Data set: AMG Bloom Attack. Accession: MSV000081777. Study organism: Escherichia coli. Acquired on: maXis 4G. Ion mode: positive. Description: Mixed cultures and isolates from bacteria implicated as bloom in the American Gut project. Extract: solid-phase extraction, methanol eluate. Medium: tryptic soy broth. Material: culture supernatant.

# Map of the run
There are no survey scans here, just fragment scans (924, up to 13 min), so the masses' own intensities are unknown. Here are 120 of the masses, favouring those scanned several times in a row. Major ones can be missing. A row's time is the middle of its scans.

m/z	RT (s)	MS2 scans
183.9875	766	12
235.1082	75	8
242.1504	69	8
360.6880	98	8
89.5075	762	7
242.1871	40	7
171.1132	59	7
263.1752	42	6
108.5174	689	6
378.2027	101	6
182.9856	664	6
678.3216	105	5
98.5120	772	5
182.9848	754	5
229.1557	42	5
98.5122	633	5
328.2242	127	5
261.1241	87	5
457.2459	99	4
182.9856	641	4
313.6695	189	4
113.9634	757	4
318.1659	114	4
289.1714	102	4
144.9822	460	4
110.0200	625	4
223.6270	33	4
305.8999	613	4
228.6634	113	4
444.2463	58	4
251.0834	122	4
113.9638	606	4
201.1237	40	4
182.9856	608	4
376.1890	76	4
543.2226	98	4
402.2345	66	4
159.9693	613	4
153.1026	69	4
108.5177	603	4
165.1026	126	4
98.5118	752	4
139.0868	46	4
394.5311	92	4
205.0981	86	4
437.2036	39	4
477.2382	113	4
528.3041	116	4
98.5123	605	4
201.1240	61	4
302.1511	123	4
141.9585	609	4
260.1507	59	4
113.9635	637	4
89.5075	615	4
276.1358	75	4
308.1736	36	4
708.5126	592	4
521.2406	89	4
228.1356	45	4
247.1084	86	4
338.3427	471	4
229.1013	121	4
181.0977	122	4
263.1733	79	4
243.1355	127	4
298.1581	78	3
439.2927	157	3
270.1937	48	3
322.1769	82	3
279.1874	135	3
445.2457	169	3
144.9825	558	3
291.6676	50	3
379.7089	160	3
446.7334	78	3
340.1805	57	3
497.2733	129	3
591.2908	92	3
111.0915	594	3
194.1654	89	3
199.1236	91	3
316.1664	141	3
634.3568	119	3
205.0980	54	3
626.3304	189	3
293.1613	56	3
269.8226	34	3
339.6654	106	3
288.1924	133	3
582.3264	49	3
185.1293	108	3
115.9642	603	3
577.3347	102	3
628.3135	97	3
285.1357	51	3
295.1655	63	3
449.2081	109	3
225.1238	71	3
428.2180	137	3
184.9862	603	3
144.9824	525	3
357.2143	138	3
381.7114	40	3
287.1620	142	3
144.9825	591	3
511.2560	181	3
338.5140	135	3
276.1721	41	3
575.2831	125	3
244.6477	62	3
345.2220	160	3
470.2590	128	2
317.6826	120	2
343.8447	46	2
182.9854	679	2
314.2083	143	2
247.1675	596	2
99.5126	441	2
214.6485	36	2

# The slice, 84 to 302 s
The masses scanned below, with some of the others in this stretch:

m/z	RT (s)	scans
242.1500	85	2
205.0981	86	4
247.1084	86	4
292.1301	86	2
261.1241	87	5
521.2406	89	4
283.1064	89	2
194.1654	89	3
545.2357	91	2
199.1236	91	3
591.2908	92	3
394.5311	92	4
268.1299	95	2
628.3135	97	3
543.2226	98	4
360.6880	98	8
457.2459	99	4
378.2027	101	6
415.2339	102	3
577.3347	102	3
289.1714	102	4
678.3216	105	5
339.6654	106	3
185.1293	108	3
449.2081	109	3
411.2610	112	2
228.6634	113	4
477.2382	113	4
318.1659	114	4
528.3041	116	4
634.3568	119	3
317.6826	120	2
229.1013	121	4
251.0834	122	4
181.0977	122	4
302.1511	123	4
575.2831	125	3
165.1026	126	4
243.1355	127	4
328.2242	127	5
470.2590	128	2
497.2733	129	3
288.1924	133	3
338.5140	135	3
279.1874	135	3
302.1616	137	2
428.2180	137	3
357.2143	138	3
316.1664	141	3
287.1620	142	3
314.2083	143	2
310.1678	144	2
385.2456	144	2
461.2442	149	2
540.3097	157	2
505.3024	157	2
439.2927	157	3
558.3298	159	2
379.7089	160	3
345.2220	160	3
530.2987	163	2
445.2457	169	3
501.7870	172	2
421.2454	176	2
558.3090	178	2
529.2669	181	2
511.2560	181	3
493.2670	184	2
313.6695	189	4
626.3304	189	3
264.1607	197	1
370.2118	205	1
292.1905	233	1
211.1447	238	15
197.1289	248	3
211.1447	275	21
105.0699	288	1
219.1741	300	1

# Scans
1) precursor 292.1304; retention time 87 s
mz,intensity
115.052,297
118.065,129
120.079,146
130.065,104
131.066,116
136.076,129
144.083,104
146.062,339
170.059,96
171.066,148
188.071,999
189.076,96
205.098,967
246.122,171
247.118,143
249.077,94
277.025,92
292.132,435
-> C14H18N3O4+; most likely C14H17N3O4 as [M+H]+. No structure assigned.
Peak assignments: m/z 115.052 C9H7+; m/z 118.065 C8H8N+; m/z 120.079 C8H10N+; m/z 130.065 C9H8N+; m/z 136.076 C8H10NO+; m/z 170.059 C11H8NO+; m/z 171.066 C8H11O4+; m/z 188.071 C11H10NO2+; m/z 205.098 C11H13N2O2+; m/z 246.122 C13H16N3O2+
Chance of each structure: NC(CO)C(=O)NC(Cc1c[nH]c2ccccc12)C(=O)O as [M+H]+, p=29%; CC(NNC(Cc1c[nH]c2ccccc12)C(=O)O)C(=O)O as [M+H]+, p=6%; CN(NCC(=O)O)C(Cc1c[nH]c2ccccc12)C(=O)O as [M+H]+, p=4%; 2-(ethenoxycarbonylamino)-3-(1H-indol-3-yl)propanoic acid, C=COC(=O)NC(Cc1c[nH]c2ccccc12)C(=O)O as [M+NH4]+, p=3%; other, p=58%

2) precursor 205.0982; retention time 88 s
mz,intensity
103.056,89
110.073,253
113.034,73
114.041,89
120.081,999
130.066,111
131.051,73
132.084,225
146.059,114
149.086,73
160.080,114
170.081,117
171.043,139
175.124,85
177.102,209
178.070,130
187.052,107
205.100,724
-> Tentative formulas, best first: C11H13N2O2+, score 0.55. If right, neutral C11H12N2O2, [M+H]+. If C11H13N2O2+: peaks explained: 177.102 C10H13N2O+, 146.059 C9H8NO+, 130.066 C9H8N+, 120.081 C8H10N+, 113.034 C4H5N2O2+. Neutral losses: CO to 177.102, C2H5NO2 to 130.066.

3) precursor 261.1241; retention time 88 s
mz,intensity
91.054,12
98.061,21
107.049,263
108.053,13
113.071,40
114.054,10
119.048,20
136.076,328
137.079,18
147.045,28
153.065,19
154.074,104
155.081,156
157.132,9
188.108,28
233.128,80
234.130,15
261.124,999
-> Putatively cyclo(tyrosyl-prolyl) (C14H16N2O3, [M+H]+): O=C1C(Cc2ccc(O)cc2)N=C(O)C2CCCN12. Belongs to Organic acids and derivatives / Carboxylic acids and derivatives.
Peak assignments: m/z 91.054 C7H7+ benzyl/tropylium; m/z 98.061 C5H8NO+; m/z 107.049 C7H7O+ hydroxybenzyl; m/z 113.071 C5H9N2O+; m/z 114.054 C5H8NO2+; m/z 119.048 C8H7O+; m/z 136.076 C8H10NO+ tyrosine immonium; m/z 147.045 C9H7O2+; m/z 153.065 C7H9N2O2+; m/z 155.081 C7H11N2O2+; m/z 188.108 C12H14NO+; m/z 233.128 C13H17N2O2+; m/z 261.124 C14H17N2O3+ precursor

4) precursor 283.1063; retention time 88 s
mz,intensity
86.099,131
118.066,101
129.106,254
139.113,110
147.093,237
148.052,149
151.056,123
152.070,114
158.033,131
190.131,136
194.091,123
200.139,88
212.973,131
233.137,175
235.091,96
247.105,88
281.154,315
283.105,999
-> Comes out with scan 3, and together they fit one molecule, C14H16N2O3, as [M+H]+ there and [M+Na]+ here. The ion is then C14H16N2NaO3+.

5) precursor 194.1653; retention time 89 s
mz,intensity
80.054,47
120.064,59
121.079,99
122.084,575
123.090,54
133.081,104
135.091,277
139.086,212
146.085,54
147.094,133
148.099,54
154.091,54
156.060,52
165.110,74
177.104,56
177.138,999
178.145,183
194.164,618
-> C11H20N3+; most likely C11H19N3 as [M+H]+. No structure assigned. This scan alone may not settle the call.
Peak assignments: m/z 135.091 C8H11N2+; m/z 177.138 C11H17N2+; m/z 194.164 C11H20N3+ precursor

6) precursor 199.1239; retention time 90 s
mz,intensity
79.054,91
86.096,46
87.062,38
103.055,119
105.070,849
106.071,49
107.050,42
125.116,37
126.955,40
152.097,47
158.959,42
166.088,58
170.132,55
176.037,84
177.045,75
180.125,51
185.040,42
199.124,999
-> Composition C13H15N2+; not identified further. This scan alone may not settle the call.
Peak assignments: m/z 79.054 C6H7+; m/z 103.055 C8H7+; m/z 105.070 C8H9+; m/z 199.124 C13H15N2+ precursor
Chance of each structure: 1-[(3-methylphenyl)methyl]pyridin-1-ium-2-amine, Cc1cccc(C[n+]2ccccc2N)c1 as [M]+, p=43%; 1-[(3-methylphenyl)methyl]pyridin-4-imine, Cc1cccc(Cn2ccc(=N)cc2)c1 as [M+H]+, p=14%; other, p=43%

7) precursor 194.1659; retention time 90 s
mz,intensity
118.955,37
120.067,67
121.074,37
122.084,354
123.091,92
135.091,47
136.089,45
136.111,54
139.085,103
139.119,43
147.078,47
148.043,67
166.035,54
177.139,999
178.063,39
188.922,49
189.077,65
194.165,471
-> C11H20N3+; most likely C11H19N3 as [M+H]+. No structure assigned. This scan alone may not settle the call.
Peak assignments: m/z 123.091 C7H11N2+; m/z 135.091 C8H11N2+; m/z 136.111 C9H14N+; m/z 177.139 C11H17N2+; m/z 194.165 C11H20N3+ precursor

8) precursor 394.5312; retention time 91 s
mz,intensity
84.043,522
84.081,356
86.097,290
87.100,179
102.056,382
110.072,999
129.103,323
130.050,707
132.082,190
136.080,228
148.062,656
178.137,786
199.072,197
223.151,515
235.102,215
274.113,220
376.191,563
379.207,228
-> Fragments with one fitting formula: 129.103 C6H13N2O+, 102.056 C4H8NO2+, 86.097 C5H12N+, 84.081 C5H10N+. Commonly read as 86.097 (leucine or isoleucine immonium), 84.081 (lysine or pipecolate immonium), though other structures fit.

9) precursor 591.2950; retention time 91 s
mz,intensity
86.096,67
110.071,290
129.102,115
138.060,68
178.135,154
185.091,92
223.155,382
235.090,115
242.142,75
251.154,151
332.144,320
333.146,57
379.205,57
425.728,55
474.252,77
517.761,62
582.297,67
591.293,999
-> Fragments with one fitting formula: 86.096 C5H12N+. Commonly read as 86.096 (leucine or isoleucine immonium), though other structures fit.

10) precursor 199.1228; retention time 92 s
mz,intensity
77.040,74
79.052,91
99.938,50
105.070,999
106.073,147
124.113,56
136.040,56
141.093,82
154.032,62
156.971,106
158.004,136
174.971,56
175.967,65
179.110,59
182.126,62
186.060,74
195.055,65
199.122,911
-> Tentative composition C13H15N2+.
Peak assignments: m/z 105.070 C8H9+; m/z 199.122 C13H15N2+ precursor
Chance of each structure: 1-[(3-methylphenyl)methyl]pyridin-4-imine, Cc1cccc(Cn2ccc(=N)cc2)c1 as [M+H]+, p=18%; 1-[(2-methylphenyl)methyl]pyridin-4-imine, Cc1ccccc1Cn1ccc(=N)cc1 as [M+H]+, p=10%; 1-[(3-methylphenyl)methyl]pyridin-1-ium-2-amine, Cc1cccc(C[n+]2ccccc2N)c1 as [M]+, p=8%; other, p=64%

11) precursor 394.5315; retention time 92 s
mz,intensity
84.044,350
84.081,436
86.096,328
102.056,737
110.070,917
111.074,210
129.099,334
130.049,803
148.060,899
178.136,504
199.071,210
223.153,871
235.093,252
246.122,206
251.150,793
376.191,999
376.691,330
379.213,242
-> Fragments with one fitting formula: 102.056 C4H8NO2+, 86.096 C5H12N+, 84.081 C5H10N+. Commonly read as 86.096 (leucine or isoleucine immonium), 84.081 (lysine or pipecolate immonium), though other structures fit.

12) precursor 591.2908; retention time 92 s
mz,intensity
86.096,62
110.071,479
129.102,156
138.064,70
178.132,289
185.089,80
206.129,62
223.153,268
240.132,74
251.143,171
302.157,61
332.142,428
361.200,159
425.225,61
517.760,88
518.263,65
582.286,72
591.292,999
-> Fragments with one fitting formula: 86.096 C5H12N+.

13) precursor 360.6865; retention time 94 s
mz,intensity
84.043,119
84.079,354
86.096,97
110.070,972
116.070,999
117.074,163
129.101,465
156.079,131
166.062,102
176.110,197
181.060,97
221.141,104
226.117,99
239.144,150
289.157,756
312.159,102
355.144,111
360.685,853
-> Fragments with one fitting formula: 116.070 C5H10NO2+, 86.096 C5H12N+, 84.079 C5H10N+. Commonly read as 84.079 (lysine or pipecolate immonium), though other structures fit.

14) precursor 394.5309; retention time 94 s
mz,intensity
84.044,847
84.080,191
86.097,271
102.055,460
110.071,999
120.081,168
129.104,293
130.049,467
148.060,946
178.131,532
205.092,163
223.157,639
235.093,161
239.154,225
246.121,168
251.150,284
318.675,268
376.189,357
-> Fragments with one fitting formula: 120.081 C8H10N+, 102.055 C4H8NO2+, 86.097 C5H12N+, 84.080 C5H10N+. Commonly read as 120.081 (phenylalanine immonium), 86.097 (leucine or isoleucine immonium), 84.080 (lysine or pipecolate immonium), though other structures fit.

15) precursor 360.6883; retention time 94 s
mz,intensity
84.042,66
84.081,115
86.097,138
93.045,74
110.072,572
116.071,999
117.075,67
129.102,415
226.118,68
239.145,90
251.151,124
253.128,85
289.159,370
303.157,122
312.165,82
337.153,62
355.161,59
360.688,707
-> Fragments with one fitting formula: 116.071 C5H10NO2+, 86.097 C5H12N+, 84.081 C5H10N+.

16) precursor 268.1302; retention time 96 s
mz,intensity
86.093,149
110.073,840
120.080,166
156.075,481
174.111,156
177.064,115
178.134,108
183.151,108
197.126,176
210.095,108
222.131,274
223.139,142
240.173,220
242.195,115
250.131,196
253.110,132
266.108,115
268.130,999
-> Composition C12H18N3O4+; not identified further. This scan alone may not settle the call.

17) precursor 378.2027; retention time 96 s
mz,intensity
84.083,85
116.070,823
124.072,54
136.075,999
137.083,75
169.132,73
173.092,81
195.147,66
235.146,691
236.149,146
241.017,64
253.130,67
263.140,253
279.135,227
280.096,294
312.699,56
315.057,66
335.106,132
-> Tentatively Tyr-Val-Pro, CC(C)C(NC(=O)C(N)Cc1ccc(O)cc1)C(=O)N1CCCC1C(=O)O or a related isomer (C19H27N3O5, [M+H]+). Class: Carboxylic acids and derivatives.
Peak assignments: m/z 116.070 C5H10NO2+; m/z 136.075 C8H10NO+; m/z 169.132 C9H17N2O+; m/z 173.092 C7H13N2O3+; m/z 195.147 C11H19N2O+; m/z 235.146 C18H19+; m/z 263.140 C14H19N2O3+; m/z 279.135 C14H19N2O4+

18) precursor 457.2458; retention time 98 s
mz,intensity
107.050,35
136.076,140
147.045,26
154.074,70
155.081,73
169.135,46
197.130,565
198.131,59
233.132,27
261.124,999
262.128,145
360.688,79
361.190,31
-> Tentatively Mabetailiamide, CC(C)C1NC(=O)C2CCCN2C(=O)C(Cc2ccc(O)cc2)NC(=O)C2CCCN2C1=O or a related isomer (C24H32N4O5, [M+H]+). Class: Carboxylic acids and derivatives.
Peak assignments: m/z 136.076 C8H10NO+; m/z 155.081 C7H11N2O2+; m/z 197.130 C10H17N2O2+

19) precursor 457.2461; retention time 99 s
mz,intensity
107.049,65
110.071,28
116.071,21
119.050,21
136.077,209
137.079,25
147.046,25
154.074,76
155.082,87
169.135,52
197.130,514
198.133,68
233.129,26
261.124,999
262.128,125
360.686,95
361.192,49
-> Tentatively Mabetailiamide, CC(C)C1NC(=O)C2CCCN2C(=O)C(Cc2ccc(O)cc2)NC(=O)C2CCCN2C1=O or a related isomer (C24H32N4O5, [M+H]+). Class: Carboxylic acids and derivatives.
Peak assignments: m/z 107.049 C7H7O+; m/z 136.077 C8H10NO+; m/z 155.082 C7H11N2O2+; m/z 169.135 C9H17N2O+; m/z 197.130 C10H17N2O2+; m/z 361.192 C23H25N2O2+

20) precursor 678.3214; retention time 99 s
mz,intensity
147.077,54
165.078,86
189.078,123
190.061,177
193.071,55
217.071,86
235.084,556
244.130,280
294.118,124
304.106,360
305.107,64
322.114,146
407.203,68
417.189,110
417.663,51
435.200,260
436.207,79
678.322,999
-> Tentative composition C29H44N9O10+.
Peak assignments: m/z 147.077 C5H11N2O3+; m/z 190.061 C9H8N3O2+; m/z 678.322 C29H44N9O10+ precursor

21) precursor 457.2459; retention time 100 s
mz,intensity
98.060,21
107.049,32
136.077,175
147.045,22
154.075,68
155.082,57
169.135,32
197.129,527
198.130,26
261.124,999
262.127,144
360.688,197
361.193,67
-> Tentatively Mabetailiamide, CC(C)C1NC(=O)C2CCCN2C(=O)C(Cc2ccc(O)cc2)NC(=O)C2CCCN2C1=O or a related isomer (C24H32N4O5, [M+H]+). Class: Carboxylic acids and derivatives.
Peak assignments: m/z 136.077 C8H10NO+; m/z 155.082 C7H11N2O2+; m/z 197.129 C10H17N2O2+; m/z 361.193 C23H25N2O2+

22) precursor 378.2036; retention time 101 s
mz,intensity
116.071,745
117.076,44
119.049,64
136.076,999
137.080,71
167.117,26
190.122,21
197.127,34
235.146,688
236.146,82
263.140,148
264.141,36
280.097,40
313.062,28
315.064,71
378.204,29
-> [M+H]+ of C19H27N3O5; probably Tyr-Val-Pro, CC(C)C(NC(=O)C(N)Cc1ccc(O)cc1)C(=O)N1CCCC1C(=O)O or a near isomer. Class: Carboxylic acids and derivatives.
Peak assignments: m/z 116.071 C5H10NO2+; m/z 119.049 C8H7O+; m/z 136.076 C8H10NO+; m/z 263.140 C14H19N2O3+; m/z 378.204 C19H28N3O5+ precursor

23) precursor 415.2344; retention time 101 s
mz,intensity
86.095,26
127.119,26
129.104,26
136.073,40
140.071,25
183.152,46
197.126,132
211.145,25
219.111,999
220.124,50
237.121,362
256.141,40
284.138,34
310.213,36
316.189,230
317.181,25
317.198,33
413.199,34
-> Tentative formulas, best first: C22H31N4O4+, score 0.19.

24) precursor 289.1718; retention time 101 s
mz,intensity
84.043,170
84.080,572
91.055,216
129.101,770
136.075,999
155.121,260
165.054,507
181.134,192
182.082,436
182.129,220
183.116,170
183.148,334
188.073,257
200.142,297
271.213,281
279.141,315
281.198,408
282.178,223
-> Fragments with one fitting formula: 91.055 C7H7+, 84.080 C5H10N+. Commonly read as 91.055 (benzyl or tropylium), 84.080 (lysine or pipecolate immonium), though other structures fit.

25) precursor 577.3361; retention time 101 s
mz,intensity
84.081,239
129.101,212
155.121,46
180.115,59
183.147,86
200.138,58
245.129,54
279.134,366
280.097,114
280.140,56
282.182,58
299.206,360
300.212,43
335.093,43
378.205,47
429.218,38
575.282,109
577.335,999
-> C28H45N6O7+; most likely C28H44N6O7 as [M+H]+. No structure assigned.
Peak assignments: m/z 84.081 C5H10N+; m/z 129.101 C6H13N2O+; m/z 200.138 C9H18N3O2+; m/z 245.129 C14H17N2O2+; m/z 280.097 C17H14NO3+; m/z 299.206 C14H27N4O3+; m/z 378.205 C19H28N3O5+; m/z 577.335 C28H45N6O7+ precursor

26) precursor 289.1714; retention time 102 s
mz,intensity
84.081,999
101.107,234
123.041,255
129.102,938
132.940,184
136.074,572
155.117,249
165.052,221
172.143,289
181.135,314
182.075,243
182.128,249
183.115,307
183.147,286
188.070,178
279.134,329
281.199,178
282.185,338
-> Fragments with one fitting formula: 101.107 C5H13N2+, 84.081 C5H10N+. Commonly read as 84.081 (lysine or pipecolate immonium), though other structures fit.

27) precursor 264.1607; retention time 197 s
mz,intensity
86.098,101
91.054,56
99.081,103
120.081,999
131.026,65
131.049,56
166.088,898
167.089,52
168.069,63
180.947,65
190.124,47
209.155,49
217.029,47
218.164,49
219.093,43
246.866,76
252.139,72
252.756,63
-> Tentatively Phe-C6:0, CCCCCC(=O)NC(Cc1ccccc1)C(=O)O or a related isomer (C15H21NO3, [M+H]+). Class: Carboxylic acids and derivatives. This scan alone may not settle the call.
Peak assignments: m/z 86.098 C5H12N+; m/z 91.054 C7H7+; m/z 99.081 C6H11O+; m/z 120.081 C8H10N+; m/z 131.049 C9H7O+; m/z 190.124 C12H16NO+
Chance of each structure for C15H21NO3 [M+H]+: Phe-C6:0, CCCCCC(=O)NC(Cc1ccccc1)C(=O)O, p=39%; 2-(4-methylpentanoylamino)-3-phenylpropanoic acid, CC(C)CCC(=O)NC(Cc1ccccc1)C(=O)O, p=15%; other, p=46%

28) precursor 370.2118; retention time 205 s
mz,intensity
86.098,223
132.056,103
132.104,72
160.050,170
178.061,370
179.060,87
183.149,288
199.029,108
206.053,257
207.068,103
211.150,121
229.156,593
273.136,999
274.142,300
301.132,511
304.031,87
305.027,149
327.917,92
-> Tentative composition C21H28N3O3+. Another ion of the same compound would help confirm this.
Peak assignments: m/z 86.098 C5H12N+; m/z 132.056 C7H6N3+; m/z 160.050 C8H6N3O+; m/z 178.061 C8H8N3O2+; m/z 179.060 C12H7N2+; m/z 183.149 C10H19N2O+; m/z 211.150 C16H19+; m/z 229.156 C11H21N2O3+

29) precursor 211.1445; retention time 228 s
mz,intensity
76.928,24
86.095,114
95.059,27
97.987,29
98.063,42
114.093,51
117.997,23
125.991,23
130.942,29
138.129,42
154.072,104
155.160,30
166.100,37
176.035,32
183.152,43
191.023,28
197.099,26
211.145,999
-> Tentatively Cyclo(proline-leucine), CC(C)CC1NC(=O)C2CCCN2C1=O or a related isomer (C11H18N2O2, [M+H]+).

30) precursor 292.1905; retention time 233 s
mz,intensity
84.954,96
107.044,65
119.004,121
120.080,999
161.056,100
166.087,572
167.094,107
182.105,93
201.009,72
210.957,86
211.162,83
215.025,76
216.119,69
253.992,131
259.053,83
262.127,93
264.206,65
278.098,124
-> [M+H]+ of C17H25NO3; best candidate, uncertain: Phe-C8:0, CCCCCCCC(=O)NC(Cc1ccccc1)C(=O)O. Class: Carboxylic acids and derivatives.
Peak assignments: m/z 120.080 C8H10N+; m/z 166.087 C9H12NO2+
Chance of each structure for C17H25NO3 [M+H]+: Phe-C8:0, CCCCCCCC(=O)NC(Cc1ccccc1)C(=O)O, p=56%; CCCC(C)CCC(=O)NC(Cc1ccccc1)C(=O)O (in silico), p=3%; other, p=41%

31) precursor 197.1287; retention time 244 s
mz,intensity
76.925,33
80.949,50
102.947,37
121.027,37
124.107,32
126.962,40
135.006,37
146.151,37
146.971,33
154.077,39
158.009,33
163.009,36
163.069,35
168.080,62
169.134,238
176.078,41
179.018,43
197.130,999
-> Tentative composition C10H17N2O2+.

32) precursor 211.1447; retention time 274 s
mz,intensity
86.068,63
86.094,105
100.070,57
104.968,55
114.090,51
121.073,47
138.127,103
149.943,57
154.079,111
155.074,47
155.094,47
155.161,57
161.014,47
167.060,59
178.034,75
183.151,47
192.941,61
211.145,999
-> C11H19N2O2+; most likely C11H18N2O2 as [M+H]+. No structure assigned.

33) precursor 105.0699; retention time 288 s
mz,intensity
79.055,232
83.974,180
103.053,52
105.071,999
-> Composition C8H9+; not identified further. This scan alone may not settle the call.
Peak assignments: m/z 79.055 C6H7+; m/z 105.071 C8H9+ precursor
Chance of each structure for C8H10O [M+H-H2O]+: 1-Phenylethanol, CC(O)c1ccccc1, p=45%; 1-ethenylcyclohexa-2,4-dien-1-ol, C=CC1(O)C=CC=CC1, p=3%; other, p=52%

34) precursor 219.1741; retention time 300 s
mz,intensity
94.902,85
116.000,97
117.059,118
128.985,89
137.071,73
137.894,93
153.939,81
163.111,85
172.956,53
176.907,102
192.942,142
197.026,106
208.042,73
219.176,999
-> Tentative composition C15H23O+. This scan alone may not settle the call.

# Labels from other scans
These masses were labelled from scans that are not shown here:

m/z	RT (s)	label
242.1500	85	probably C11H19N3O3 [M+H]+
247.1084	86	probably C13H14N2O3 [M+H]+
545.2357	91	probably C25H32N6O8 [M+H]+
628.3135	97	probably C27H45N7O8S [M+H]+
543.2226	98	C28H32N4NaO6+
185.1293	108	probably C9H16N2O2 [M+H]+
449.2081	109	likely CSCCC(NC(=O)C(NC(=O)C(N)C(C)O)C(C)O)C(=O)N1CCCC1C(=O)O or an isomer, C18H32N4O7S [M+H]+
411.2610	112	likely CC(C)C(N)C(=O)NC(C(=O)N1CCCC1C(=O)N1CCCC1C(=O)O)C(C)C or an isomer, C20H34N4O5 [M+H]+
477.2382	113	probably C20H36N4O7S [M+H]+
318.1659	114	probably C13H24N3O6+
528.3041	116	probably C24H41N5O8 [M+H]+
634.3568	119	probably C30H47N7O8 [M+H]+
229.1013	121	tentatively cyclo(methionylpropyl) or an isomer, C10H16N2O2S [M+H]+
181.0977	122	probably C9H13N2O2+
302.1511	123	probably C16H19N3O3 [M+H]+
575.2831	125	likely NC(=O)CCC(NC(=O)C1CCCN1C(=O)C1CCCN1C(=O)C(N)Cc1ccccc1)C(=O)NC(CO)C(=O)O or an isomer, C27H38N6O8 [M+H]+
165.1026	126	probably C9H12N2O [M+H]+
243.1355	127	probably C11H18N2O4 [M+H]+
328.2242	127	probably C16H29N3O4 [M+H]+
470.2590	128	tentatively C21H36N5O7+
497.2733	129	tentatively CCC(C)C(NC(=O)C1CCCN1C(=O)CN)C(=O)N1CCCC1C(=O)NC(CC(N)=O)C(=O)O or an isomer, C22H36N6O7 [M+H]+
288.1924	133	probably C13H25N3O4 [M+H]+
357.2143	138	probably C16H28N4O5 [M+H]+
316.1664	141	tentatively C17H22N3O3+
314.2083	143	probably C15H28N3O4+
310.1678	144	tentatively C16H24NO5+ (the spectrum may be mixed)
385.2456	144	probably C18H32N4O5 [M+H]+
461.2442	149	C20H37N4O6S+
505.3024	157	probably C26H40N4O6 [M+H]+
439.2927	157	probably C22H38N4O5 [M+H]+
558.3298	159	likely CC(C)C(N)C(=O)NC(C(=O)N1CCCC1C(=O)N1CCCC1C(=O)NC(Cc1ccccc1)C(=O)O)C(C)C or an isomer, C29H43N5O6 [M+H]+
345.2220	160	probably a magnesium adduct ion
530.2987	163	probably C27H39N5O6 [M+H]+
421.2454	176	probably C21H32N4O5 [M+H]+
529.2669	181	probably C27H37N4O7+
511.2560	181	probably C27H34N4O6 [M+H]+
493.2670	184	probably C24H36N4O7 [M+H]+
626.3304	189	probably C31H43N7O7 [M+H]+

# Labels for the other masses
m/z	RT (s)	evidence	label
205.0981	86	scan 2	no label
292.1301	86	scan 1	probably C14H17N3O4 [M+H]+
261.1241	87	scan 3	putatively cyclo(tyrosyl-prolyl), C14H16N2O3 [M+H]+
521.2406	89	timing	probably [2M+H]+ of the molecule that gives 261.1241 (putatively cyclo(tyrosyl-prolyl))
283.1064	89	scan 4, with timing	probably [M+Na]+ of the molecule that gives 261.1241 (putatively cyclo(tyrosyl-prolyl))
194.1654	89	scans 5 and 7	probably C11H19N3 [M+H]+
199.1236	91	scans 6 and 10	probably C13H15N2+
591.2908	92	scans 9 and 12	no label
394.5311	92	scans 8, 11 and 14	no label
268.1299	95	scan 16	probably C12H18N3O4+
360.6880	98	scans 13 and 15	no label
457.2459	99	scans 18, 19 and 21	tentatively Mabetailiamide or an isomer, C24H32N4O5 [M+H]+
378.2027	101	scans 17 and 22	likely Tyr-Val-Pro or an isomer, C19H27N3O5 [M+H]+
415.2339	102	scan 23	no label
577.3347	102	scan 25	probably C28H44N6O7 [M+H]+
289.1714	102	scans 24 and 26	no label
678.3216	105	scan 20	tentatively C29H44N9O10+
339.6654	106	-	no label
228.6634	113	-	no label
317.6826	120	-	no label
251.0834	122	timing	probably [M+Na]+ of the molecule that gives 229.1013 (tentatively cyclo(methionylpropyl) or an isomer)
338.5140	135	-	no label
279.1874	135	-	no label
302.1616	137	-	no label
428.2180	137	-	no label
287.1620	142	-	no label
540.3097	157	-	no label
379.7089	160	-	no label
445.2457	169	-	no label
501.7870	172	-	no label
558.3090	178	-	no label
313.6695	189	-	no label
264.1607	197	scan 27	tentatively Phe-C6:0 or an isomer, C15H21NO3 [M+H]+
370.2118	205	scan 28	tentatively C21H28N3O3+
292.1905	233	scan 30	tentatively Phe-C8:0, C17H25NO3 [M+H]+
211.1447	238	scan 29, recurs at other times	tentatively Cyclo(proline-leucine) or an isomer, C11H18N2O2 [M+H]+ (perhaps background, or a peak's tail)
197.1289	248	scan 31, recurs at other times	tentatively C10H17N2O2+ (perhaps background, or a peak's tail)
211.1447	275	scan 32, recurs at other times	probably C11H18N2O2 [M+H]+ (perhaps background, or a peak's tail)
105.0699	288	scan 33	probably C8H9+
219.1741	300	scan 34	tentatively C15H23O+

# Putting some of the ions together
- At 87 s, 3 masses probably come from one molecule, putatively cyclo(tyrosyl-prolyl) (C14H16N2O3): 261.1241 [M+H]+, 283.1064 [M+Na]+ and 521.2406 [2M+H]+.
- At 121 s, 2 masses probably come from one molecule, tentatively cyclo(methionylpropyl) or an isomer (C10H16N2O2S): 229.1013 [M+H]+ and 251.0834 [M+Na]+.